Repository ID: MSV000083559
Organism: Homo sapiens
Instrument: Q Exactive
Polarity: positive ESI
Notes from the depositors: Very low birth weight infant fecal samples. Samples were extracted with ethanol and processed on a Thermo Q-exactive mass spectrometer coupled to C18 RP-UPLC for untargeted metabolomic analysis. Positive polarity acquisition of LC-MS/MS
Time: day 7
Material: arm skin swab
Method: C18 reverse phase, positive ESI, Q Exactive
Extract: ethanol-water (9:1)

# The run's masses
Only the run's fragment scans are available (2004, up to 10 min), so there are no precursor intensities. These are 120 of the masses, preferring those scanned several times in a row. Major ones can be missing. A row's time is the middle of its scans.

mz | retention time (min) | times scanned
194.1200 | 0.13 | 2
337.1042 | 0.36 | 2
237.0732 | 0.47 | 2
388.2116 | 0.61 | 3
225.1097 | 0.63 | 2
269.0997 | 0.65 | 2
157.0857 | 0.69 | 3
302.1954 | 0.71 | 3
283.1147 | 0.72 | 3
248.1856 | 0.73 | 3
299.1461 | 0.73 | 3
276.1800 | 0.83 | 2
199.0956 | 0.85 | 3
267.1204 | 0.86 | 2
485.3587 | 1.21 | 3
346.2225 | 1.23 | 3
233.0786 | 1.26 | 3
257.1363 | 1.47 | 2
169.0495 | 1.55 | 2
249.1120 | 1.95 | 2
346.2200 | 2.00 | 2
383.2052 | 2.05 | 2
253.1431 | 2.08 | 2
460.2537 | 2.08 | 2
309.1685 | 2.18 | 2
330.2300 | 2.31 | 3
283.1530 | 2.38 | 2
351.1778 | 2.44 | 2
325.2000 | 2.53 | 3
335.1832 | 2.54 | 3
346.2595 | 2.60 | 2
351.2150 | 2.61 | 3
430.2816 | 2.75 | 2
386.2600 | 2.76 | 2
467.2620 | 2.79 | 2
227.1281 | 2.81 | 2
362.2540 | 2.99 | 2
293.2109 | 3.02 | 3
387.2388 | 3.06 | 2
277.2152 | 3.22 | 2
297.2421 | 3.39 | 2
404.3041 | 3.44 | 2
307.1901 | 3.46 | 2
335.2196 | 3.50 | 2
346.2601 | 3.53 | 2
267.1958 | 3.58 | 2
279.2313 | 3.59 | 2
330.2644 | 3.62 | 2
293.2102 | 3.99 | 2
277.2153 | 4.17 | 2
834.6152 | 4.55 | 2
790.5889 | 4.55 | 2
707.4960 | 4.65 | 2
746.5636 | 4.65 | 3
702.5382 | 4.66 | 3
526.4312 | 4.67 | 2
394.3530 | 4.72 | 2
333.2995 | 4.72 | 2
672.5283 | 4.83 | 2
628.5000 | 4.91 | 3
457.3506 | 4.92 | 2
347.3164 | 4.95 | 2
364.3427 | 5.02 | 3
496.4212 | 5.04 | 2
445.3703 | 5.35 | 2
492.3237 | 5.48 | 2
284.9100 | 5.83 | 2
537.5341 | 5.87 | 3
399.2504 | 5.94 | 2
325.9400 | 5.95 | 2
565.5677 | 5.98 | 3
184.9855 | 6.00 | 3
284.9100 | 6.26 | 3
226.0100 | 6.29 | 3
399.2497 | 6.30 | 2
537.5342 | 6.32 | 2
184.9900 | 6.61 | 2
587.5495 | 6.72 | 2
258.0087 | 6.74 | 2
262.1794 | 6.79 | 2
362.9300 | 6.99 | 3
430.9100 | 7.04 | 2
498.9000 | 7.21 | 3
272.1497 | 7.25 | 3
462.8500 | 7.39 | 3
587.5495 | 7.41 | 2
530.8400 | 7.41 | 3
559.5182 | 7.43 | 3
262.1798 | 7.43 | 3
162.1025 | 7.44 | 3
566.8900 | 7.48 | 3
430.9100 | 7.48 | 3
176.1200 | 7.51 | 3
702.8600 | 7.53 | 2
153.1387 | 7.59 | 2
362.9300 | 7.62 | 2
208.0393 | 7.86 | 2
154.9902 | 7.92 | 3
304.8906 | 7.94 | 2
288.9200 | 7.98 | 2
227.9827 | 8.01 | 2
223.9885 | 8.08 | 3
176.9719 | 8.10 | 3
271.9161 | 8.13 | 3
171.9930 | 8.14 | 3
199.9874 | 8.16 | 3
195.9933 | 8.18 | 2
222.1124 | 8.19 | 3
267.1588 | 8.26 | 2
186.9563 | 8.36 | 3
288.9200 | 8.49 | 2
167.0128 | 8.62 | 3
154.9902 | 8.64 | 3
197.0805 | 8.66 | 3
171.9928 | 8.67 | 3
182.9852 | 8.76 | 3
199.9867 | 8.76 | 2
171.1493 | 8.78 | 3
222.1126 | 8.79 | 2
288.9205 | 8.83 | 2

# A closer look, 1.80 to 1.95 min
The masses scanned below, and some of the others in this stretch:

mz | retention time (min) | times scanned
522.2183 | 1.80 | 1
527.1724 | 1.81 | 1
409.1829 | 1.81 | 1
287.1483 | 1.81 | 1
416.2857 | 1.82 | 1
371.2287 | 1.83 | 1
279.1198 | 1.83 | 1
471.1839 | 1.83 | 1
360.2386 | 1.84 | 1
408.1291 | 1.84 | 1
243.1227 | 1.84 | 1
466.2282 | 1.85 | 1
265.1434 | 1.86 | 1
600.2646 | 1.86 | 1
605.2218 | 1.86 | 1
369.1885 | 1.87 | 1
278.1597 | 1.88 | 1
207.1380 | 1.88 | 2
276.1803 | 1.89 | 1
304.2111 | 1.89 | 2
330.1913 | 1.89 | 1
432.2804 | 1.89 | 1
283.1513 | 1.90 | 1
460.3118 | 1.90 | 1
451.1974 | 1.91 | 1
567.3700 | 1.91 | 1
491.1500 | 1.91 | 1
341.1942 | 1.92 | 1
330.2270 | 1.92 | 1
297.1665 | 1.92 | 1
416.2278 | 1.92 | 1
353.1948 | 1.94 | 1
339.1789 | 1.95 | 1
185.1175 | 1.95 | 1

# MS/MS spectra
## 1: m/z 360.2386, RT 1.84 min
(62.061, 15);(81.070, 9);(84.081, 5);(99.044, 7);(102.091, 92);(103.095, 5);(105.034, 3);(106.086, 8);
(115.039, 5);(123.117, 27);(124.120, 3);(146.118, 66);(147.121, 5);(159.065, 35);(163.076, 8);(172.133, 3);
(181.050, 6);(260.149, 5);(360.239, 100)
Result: Likely formula C18H33NO6 ([M+H]+, ion C18H34NO6+). This scan alone may not settle the call. (p = 0.90).
Assigned peaks: 360.239 C18H34NO6+ precursor; 260.149 C12H22NO5+ (C6H12O lost); 181.050 C9H9O4+; 163.076 C10H11O2+; 159.065 C7H11O4+; 146.118 C7H16NO2+; 123.117 C9H15+; 115.039 C5H7O3+; 106.086 C4H12NO2+; 102.091 C5H12NO+; 99.044 C5H7O2+; 84.081 C5H10N+; 81.070 C6H9+; 62.061 C2H8NO+

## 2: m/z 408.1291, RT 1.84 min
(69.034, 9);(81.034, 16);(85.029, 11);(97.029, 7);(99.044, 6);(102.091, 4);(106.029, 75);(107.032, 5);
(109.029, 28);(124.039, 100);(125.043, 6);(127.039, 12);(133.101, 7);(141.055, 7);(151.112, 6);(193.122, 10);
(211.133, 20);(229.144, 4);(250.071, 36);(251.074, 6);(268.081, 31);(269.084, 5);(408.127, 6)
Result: Level 3: related to the [M+H]+ ion of Poliothrysoside, O=C(OCC1OC(Oc2ccc(O)cc2CO)C(O)C(O)C1O)c1ccccc1, with +N -CH (+0.9952 Da). That gives C19H21NO9 ([M+H]+). The link is tentative.
Assigned peaks: 408.127 C19H22NO9+ precursor; 268.081 C12H14NO6+ (C7H8O3 lost); 250.071 C12H12NO5+ (C7H10O4 lost); 141.055 C7H9O3+; 127.039 C6H7O3+; 124.039 C6H6NO2+; 109.029 C6H5O2+; 106.029 C6H4NO+; 97.029 C5H5O2+; 85.029 C4H5O2+; 81.034 C5H5O+

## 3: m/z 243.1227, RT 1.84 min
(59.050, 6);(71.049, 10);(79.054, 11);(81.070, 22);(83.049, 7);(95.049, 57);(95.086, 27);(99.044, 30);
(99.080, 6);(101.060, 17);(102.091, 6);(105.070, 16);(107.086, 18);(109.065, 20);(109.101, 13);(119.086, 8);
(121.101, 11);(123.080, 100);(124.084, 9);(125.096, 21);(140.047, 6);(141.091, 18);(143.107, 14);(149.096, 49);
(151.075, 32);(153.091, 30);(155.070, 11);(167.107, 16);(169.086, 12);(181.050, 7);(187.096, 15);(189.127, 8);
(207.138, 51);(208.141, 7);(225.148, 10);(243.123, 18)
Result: Likely formula C12H18O5 ([M+H]+, ion C12H19O5+). (p = 0.87).
Assigned peaks: 243.123 C12H19O5+ precursor; 187.096 C9H15O4+ (C3H4O lost); 181.050 C9H9O4+; 169.086 C9H13O3+ (C3H6O2 lost); 167.107 C10H15O2+ (C2H4O3 lost); 155.070 C8H11O3+ (C4H8O2 lost); 153.091 C9H13O2+ (C3H6O3 lost); 151.075 C9H11O2+ (C3H8O3 lost); 149.096 C10H13O+ (C2H6O4 lost); 143.107 C8H15O2+ (C4H4O3 lost); 141.091 C8H13O2+ (C4H6O3 lost); 125.096 C8H13O+ (C4H6O4 lost); 123.080 C8H11O+ (C4H8O4 lost); 119.086 C9H11+ (C3H8O5 lost); 109.101 C8H13+ (C4H6O5 lost); 109.065 C7H9O+ (C5H10O4 lost); 107.086 C8H11+ (C4H8O5 lost); 105.070 C8H9+ (C4H10O5 lost); 101.060 C5H9O2+ (C7H10O3 lost); 99.080 C6H11O+ (C6H8O4 lost); 99.044 C5H7O2+ (C7H12O3 lost); 95.086 C7H11+ (C5H8O5 lost); 95.049 C6H7O+ (C6H12O4 lost); 83.049 C5H7O+ (C7H12O4 lost); 81.070 C6H9+ (C6H10O5 lost); 79.054 C6H7+ (C6H12O5 lost); 71.049 C4H7O+ (C8H12O4 lost); 59.050 C3H7O+ (C9H12O4 lost)

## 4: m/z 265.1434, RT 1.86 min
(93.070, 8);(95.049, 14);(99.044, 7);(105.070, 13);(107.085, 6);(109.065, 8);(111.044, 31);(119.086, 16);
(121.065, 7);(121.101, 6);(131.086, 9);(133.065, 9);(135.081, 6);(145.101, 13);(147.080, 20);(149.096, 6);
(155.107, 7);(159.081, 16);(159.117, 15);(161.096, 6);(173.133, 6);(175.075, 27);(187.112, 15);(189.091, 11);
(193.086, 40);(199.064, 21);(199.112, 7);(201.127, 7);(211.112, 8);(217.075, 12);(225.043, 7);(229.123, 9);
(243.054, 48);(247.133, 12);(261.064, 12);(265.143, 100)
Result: Ion formula C15H21O4+; adduct and structure open. (p = 1.00).
Assigned peaks: 265.143 C15H21O4+ precursor; 247.133 C15H19O3+ (H2O lost); 229.123 C15H17O2+ (2 H2O lost); 211.112 C15H15O+ (3 H2O lost); 201.127 C14H17O+ (CH2O2 + H2O lost); 199.112 C14H15O+; 193.086 C11H13O3+ (C4H8O lost); 189.091 C12H13O2+ (C3H8O2 lost); 187.112 C13H15O+ (C2H6O3 lost); 175.075 C11H11O2+ (C4H10O2 lost); 173.133 C13H17+ (C2H4O4 lost); 161.096 C11H13O+ (C4H8O3 lost); 159.117 C12H15+ (C3H6O4 lost); 159.081 C11H11O+ (C4H10O3 lost); 155.107 C9H15O2+ (C6H6O2 lost); 149.096 C10H13O+ (C5H8O3 lost); 147.080 C10H11O+ (C5H10O3 lost); 145.101 C11H13+ (C4H8O4 lost); 135.081 C9H11O+ (C6H10O3 lost); 133.065 C9H9O+ (C6H12O3 lost); 131.086 C10H11+ (C5H10O4 lost); 121.065 C8H9O+ (C7H12O3 lost); 119.086 C9H11+ (C6H10O4 lost); 111.044 C6H7O2+ (C9H14O2 lost); 109.065 C7H9O+ (C8H12O3 lost); 107.085 C8H11+ (C7H10O4 lost); 105.070 C8H9+ (C7H12O4 lost); 99.044 C5H7O2+ (C10H14O2 lost); 95.049 C6H7O+ (C9H14O3 lost); 93.070 C7H9+ (C8H12O4 lost)

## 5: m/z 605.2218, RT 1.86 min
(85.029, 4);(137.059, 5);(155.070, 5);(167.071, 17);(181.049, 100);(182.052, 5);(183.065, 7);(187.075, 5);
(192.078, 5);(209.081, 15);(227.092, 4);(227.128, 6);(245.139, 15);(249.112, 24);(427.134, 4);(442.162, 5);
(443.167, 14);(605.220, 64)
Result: Tentatively Lyoniresinol 9'-glucoside, COc1cc(C2c3c(cc(OC)c(O)c3OC)CC(CO)C2COC2OC(CO)C(O)C(O)C2O)cc(OC)c1O or a related isomer (C28H38O13, [M+Na]+). This scan alone may not settle the call. (p = 0.53).
Possible structures for C28H38O13 [M+Na]+ (probability): Lyoniresinol 9'-glucoside, COc1cc(C2c3c(cc(OC)c(O)c3OC)CC(CO)C2COC2OC(CO)C(O)C(O)C2O)cc(OC)c1O: 0.20; COc1cc(CC2COC(c3cc(OC)c(O)c(OC)c3)C2COC2OC(CO)C(O)C(O)C2O)cc(OC)c1O: 0.08; Lyoniresinol 9-glucoside, COc1cc(C2c3c(cc(OC)c(O)c3OC)CC(COC3OC(CO)C(O)C(O)C3O)C2CO)cc(OC)c1O: 0.03; other: 0.69
Assigned peaks: 605.220 C28H38NaO13+ precursor; 443.167 C22H28NaO8+ (C6H10O5 lost); 249.112 C14H17O4+; 245.139 C12H21O5+; 227.128 C12H19O4+; 209.081 C11H13O4+; 187.075 C12H11O2+; 183.065 C9H11O4+; 181.049 C9H9O4+; 167.071 C9H11O3+; 155.070 C8H11O3+; 137.059 C8H9O2+; 85.029 C4H5O2+

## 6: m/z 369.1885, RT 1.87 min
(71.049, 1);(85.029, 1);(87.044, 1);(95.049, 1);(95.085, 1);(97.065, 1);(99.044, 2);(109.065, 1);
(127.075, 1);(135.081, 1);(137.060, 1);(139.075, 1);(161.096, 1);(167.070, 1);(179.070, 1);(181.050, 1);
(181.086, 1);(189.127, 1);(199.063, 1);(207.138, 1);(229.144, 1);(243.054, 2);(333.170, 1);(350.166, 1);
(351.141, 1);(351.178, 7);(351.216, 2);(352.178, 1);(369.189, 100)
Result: Tentative composition C17H30NaO7+. (p = 0.64).
Assigned peaks: 369.189 C17H30NaO7+ precursor; 351.178 C17H28NaO6+ (H2O lost); 229.144 C12H21O4+ (C5H9NaO3 lost); 207.138 C13H19O2+; 189.127 C13H17O+; 181.086 C10H13O3+; 181.050 C9H9O4+; 179.070 C10H11O3+; 167.070 C9H11O3+; 161.096 C11H13O+; 139.075 C8H11O2+; 137.060 C8H9O2+; 135.081 C9H11O+; 127.075 C7H11O2+; 109.065 C7H9O+; 99.044 C5H7O2+; 97.065 C6H9O+; 95.085 C7H11+; 95.049 C6H7O+; 87.044 C4H7O2+; 85.029 C4H5O2+; 71.049 C4H7O+

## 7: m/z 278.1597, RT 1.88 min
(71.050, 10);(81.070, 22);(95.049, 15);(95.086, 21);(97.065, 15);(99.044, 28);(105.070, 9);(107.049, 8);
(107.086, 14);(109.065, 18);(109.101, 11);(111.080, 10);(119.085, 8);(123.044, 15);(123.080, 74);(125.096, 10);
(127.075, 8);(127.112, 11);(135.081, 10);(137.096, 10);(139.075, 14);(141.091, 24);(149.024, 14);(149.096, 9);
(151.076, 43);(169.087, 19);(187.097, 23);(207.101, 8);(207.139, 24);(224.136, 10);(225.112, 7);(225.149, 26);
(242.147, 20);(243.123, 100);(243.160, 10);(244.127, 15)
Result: Likely formula C12H20O6 ([M+NH4]+, ion C12H24NO6+). This scan alone may not settle the call. (p = 0.90).
Assigned peaks: 243.123 C12H19O5+ (H2O + NH3 lost); 225.112 C12H17O4+ (2 H2O + NH3 lost); 207.101 C12H15O3+; 187.097 C9H15O4+ (C3H9NO2 lost); 169.087 C9H13O3+; 151.076 C9H11O2+; 149.096 C10H13O+; 149.024 C8H5O3+; 141.091 C8H13O2+ (C4H11NO4 lost); 139.075 C8H11O2+; 137.096 C9H13O+; 135.081 C9H11O+; 127.112 C8H15O+ (C4H9NO5 lost); 127.075 C7H11O2+ (C5H13NO4 lost); 125.096 C8H13O+ (C4H11NO5 lost); 123.080 C8H11O+; 123.044 C7H7O2+; 119.085 C9H11+; 111.080 C7H11O+ (C5H13NO5 lost); 109.101 C8H13+ (C4H11NO6 lost); 109.065 C7H9O+; 107.086 C8H11+; 107.049 C7H7O+; 105.070 C8H9+; 99.044 C5H7O2+ (C7H17NO4 lost); 97.065 C6H9O+ (C6H15NO5 lost); 95.086 C7H11+ (C5H13NO6 lost); 95.049 C6H7O+; 81.070 C6H9+ (C6H15NO6 lost); 71.050 C4H7O+

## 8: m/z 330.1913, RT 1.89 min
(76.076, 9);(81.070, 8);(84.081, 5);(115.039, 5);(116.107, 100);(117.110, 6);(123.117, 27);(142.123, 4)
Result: A weak lead: CAR 9:2;O2, C16H27NO6, [M+H]+. This scan alone may not settle the call. (p = 0.69).
Assigned peaks: 123.117 C9H15+; 116.107 C6H14NO+; 115.039 C5H7O3+; 84.081 C5H10N+; 81.070 C6H9+; 76.076 C3H10NO+

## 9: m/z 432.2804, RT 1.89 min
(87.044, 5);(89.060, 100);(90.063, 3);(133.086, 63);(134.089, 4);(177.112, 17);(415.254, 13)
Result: [M+NH4]+ of C18H38O10, probably Nonaethylene glycol, OCCOCCOCCOCCOCCOCCOCCOCCOCCO. (p = 0.88). Class: Organooxygen compounds.
Possible structures for C18H38O10 [M+NH4]+ (probability): Nonaethylene glycol, OCCOCCOCCOCCOCCOCCOCCOCCOCCO: 0.88; other: 0.12
Assigned peaks: 415.254 C18H39O10+ (NH3 lost); 177.112 C8H17O4+ (*CCOCCOCCOCCO); 133.086 C6H13O3+ (*CCOCCOCCO); 89.060 C4H9O2+ (*CCOCCO); 87.044 C4H7O2+

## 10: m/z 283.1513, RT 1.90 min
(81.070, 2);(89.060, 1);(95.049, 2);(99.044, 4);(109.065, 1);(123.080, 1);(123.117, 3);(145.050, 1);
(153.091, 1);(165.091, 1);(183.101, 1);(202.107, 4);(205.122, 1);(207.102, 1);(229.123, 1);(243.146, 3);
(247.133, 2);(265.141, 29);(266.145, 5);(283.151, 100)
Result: Likely formula C13H24O5 ([M+Na]+, ion C13H24NaO5+). (p = 0.75).
Assigned peaks: 283.151 C13H24NaO5+ precursor; 265.141 C13H22NaO4+ (H2O lost); 145.050 C6H9O4+ (C7H15NaO lost); 123.117 C9H15+ (C4H9NaO5 lost); 99.044 C5H7O2+ (C8H17NaO3 lost); 95.049 C6H7O+; 81.070 C6H9+

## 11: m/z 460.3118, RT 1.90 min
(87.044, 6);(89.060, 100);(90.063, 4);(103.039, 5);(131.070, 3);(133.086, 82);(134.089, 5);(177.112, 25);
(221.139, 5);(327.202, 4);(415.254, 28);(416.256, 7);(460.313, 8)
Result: Tentatively PEG-10EO, CCOCCOCCOCCOCCOCCOCCOCCOCCOCCO (C20H42O10, [M+NH4]+). (p = 0.55). Class: Organooxygen compounds.
Possible structures for C20H42O10 [M+NH4]+ (probability): PEG-10EO, CCOCCOCCOCCOCCOCCOCCOCCOCCOCCO: 0.55; other: 0.45
Assigned peaks: 460.313 C20H46NO10+ precursor; 415.254 C18H39O10+ (C2H7N lost); 221.139 C10H21O5+; 177.112 C8H17O4+; 133.086 C6H13O3+; 103.039 C4H7O3+; 89.060 C4H9O2+; 87.044 C4H7O2+

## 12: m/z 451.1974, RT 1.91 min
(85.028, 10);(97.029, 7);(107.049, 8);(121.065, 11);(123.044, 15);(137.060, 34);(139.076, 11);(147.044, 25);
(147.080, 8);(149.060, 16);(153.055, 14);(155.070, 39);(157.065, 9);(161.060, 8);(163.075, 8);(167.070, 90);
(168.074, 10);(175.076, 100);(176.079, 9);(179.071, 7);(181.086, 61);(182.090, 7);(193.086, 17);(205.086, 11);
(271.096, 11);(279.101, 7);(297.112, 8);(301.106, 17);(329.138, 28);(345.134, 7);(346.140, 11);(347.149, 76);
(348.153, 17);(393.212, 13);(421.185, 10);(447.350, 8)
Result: Likely formula C23H30O9 ([M+H]+, ion C23H31O9+). (p = 0.92).
Assigned peaks: 421.185 C22H29O8+ (CH2O lost); 347.149 C19H23O6+ (C4H8O3 lost); 346.140 C19H22O6+•; 345.134 C19H21O6+ (C4H10O3 lost); 329.138 C19H21O5+ (C4H10O4 lost); 301.106 C17H17O5+ (C6H14O4 lost); 271.096 C16H15O4+ (C7H16O5 lost); 205.086 C12H13O3+; 193.086 C11H13O3+; 181.086 C10H13O3+; 179.071 C10H11O3+; 175.076 C11H11O2+; 167.070 C9H11O3+; 163.075 C10H11O2+; 161.060 C10H9O2+; 157.065 C11H9O+; 155.070 C8H11O3+; 153.055 C8H9O3+; 149.060 C9H9O2+; 147.080 C10H11O+; 147.044 C9H7O2+; 139.076 C8H11O2+; 137.060 C8H9O2+; 123.044 C7H7O2+; 121.065 C8H9O+; 107.049 C7H7O+; 97.029 C5H5O2+; 85.028 C4H5O2+

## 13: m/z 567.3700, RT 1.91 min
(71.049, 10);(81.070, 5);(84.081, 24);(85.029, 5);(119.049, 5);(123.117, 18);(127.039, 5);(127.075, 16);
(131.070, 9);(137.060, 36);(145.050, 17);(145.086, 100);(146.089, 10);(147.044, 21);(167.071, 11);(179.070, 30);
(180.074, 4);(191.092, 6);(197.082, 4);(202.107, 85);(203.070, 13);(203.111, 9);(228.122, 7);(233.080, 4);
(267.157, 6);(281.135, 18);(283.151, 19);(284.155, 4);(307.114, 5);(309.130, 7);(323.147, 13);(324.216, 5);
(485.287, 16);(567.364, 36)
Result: Low-mass fragments fit 123.117 C9H15+, 85.029 C4H5O2+, 84.081 C5H10N+. Possible markers: 84.081 (lysine or pipecolate immonium). No formula scored well. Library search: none.

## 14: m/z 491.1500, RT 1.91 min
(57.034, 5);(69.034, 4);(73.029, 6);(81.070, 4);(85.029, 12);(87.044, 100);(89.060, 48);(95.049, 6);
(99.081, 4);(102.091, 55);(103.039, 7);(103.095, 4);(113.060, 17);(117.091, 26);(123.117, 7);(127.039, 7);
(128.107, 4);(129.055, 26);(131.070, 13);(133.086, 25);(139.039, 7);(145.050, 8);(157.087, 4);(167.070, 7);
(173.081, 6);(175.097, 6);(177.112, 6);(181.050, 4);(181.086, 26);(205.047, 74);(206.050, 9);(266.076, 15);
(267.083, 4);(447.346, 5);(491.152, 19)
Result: Low-mass fragments fit 123.117 C9H15+, 103.039 C4H7O3+, 89.060 C4H9O2+, 87.044 C4H7O2+, 85.029 C4H5O2+, 73.029 C3H5O2+. Possible markers: 89.060 (polyethylene glycol unit). No formula scored well. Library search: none.

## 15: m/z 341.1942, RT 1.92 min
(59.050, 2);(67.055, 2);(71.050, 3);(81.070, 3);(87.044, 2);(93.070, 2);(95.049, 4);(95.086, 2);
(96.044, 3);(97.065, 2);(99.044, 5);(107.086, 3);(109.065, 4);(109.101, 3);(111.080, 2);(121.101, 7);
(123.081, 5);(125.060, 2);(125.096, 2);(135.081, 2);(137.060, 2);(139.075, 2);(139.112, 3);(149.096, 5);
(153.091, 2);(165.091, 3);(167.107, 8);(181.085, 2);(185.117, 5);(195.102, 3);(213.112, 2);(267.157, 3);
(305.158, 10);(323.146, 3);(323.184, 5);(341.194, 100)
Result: Tentative composition C18H29O6+. This scan alone may not settle the call. (p = 0.81).
Assigned peaks: 341.194 C18H29O6+ precursor; 323.184 C18H27O5+ (H2O lost); 213.112 C11H17O4+ (C7H12O2 lost); 195.102 C11H15O3+ (C7H14O3 lost); 185.117 C10H17O3+ (C8H12O3 lost); 181.085 C10H13O3+ (C8H16O3 lost); 167.107 C10H15O2+ (C8H14O4 lost); 165.091 C10H13O2+ (C8H16O4 lost); 153.091 C9H13O2+ (C9H16O4 lost); 149.096 C10H13O+ (C8H16O5 lost); 139.112 C9H15O+; 139.075 C8H11O2+; 137.060 C8H9O2+; 135.081 C9H11O+; 125.096 C8H13O+; 125.060 C7H9O2+; 123.081 C8H11O+; 111.080 C7H11O+; 109.101 C8H13+; 109.065 C7H9O+; 107.086 C8H11+; 99.044 C5H7O2+; 97.065 C6H9O+; 95.086 C7H11+; 95.049 C6H7O+; 93.070 C7H9+; 87.044 C4H7O2+; 81.070 C6H9+; 71.050 C4H7O+; 67.055 C5H7+; 59.050 C3H7O+

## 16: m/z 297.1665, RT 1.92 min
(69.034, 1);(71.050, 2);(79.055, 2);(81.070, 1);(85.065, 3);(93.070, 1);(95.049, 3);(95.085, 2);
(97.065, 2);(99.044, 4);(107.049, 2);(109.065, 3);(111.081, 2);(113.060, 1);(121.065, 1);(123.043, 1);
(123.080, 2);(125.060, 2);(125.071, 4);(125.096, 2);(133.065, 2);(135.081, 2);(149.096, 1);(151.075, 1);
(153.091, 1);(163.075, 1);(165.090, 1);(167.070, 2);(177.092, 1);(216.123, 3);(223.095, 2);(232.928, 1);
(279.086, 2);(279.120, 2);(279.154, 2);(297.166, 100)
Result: Likely formula C14H26O5 ([M+Na]+, ion C14H26NaO5+). This scan alone may not settle the call. (p = 0.75).
Assigned peaks: 297.166 C14H26NaO5+ precursor; 223.095 C10H16NaO4+ (C4H10O lost); 177.092 C11H13O2+; 163.075 C10H11O2+; 153.091 C9H13O2+; 151.075 C9H11O2+; 149.096 C10H13O+; 135.081 C9H11O+; 133.065 C9H9O+; 125.096 C8H13O+ (C6H13NaO4 lost); 125.060 C7H9O2+; 123.080 C8H11O+; 123.043 C7H7O2+; 121.065 C8H9O+; 113.060 C6H9O2+ (C8H17NaO3 lost); 111.081 C7H11O+ (C7H15NaO4 lost); 109.065 C7H9O+; 107.049 C7H7O+; 99.044 C5H7O2+ (C9H19NaO3 lost); 97.065 C6H9O+; 95.085 C7H11+; 95.049 C6H7O+; 93.070 C7H9+; 85.065 C5H9O+; 81.070 C6H9+; 79.055 C6H7+; 71.050 C4H7O+; 69.034 C4H5O+

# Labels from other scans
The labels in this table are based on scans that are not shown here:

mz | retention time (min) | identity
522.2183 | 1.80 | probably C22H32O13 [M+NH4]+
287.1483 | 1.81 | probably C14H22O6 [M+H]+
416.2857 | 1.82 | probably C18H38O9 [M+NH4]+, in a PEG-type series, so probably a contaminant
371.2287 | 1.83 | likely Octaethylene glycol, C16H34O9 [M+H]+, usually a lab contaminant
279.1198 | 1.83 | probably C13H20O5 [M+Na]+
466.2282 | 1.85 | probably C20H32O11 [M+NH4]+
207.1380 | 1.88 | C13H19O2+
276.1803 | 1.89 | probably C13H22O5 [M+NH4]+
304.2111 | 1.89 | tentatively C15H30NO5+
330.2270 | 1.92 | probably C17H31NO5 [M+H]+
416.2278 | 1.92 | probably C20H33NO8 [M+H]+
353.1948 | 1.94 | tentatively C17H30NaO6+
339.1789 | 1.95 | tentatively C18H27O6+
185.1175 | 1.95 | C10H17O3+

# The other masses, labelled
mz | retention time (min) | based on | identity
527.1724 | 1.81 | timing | probably [M+Na]+ of the molecule that gives 522.2183 (C22H32O13)
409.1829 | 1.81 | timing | probably [M+K]+ of the molecule that gives 371.2287 (likely Octaethylene glycol), usually a lab contaminant
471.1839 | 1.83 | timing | probably [M+Na]+ of the molecule that gives 466.2282 (C20H32O11)
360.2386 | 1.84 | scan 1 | probably C18H33NO6 [M+H]+
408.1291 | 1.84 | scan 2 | probably C19H21NO9 [M+H]+
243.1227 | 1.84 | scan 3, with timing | probably [M+H-H2O]+ of the molecule that gives 278.1597 (C12H20O6)
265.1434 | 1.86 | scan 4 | C15H21O4+
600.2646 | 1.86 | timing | probably [M+NH4]+ of the molecule that gives 605.2218 (tentatively Lyoniresinol 9'-glucoside or an isomer)
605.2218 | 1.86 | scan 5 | tentatively Lyoniresinol 9'-glucoside or an isomer, C28H38O13 [M+Na]+
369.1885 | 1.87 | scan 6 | tentatively C17H30NaO7+
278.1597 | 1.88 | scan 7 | probably C12H20O6 [M+NH4]+
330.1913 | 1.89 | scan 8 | tentatively CAR 9:2;O2, C16H27NO6 [M+H]+
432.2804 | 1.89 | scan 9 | likely Nonaethylene glycol, C18H38O10 [M+NH4]+, usually a lab contaminant
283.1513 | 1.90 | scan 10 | probably C13H24O5 [M+Na]+
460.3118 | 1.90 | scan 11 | tentatively PEG-10EO, C20H42O10 [M+NH4]+, usually a lab contaminant
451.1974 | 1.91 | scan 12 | probably C23H30O9 [M+H]+
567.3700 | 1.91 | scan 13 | unknown
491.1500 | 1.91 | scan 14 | unknown
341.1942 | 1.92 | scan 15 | tentatively C18H29O6+
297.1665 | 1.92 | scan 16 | probably C14H26O5 [M+Na]+

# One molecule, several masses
- At 1.80 min, 2 masses probably come from one molecule, C22H32O13: 522.2183 [M+NH4]+ and 527.1724 [M+Na]+.
- At 1.83 min, 2 masses probably come from one molecule, likely Octaethylene glycol (C16H34O9), usually a lab contaminant: 371.2287 [M+H]+ and 409.1829 [M+K]+.
- At 1.85 min, 2 masses probably come from one molecule, C20H32O11: 466.2282 [M+NH4]+ and 471.1839 [M+Na]+.
- At 1.86 min, 2 masses probably come from one molecule, tentatively Lyoniresinol 9'-glucoside or an isomer (C28H38O13): 605.2218 [M+Na]+ and 600.2646 [M+NH4]+.
- At 1.88 min, 2 masses probably come from one molecule, C12H20O6: 278.1597 [M+NH4]+ and 243.1227 [M+H-H2O]+.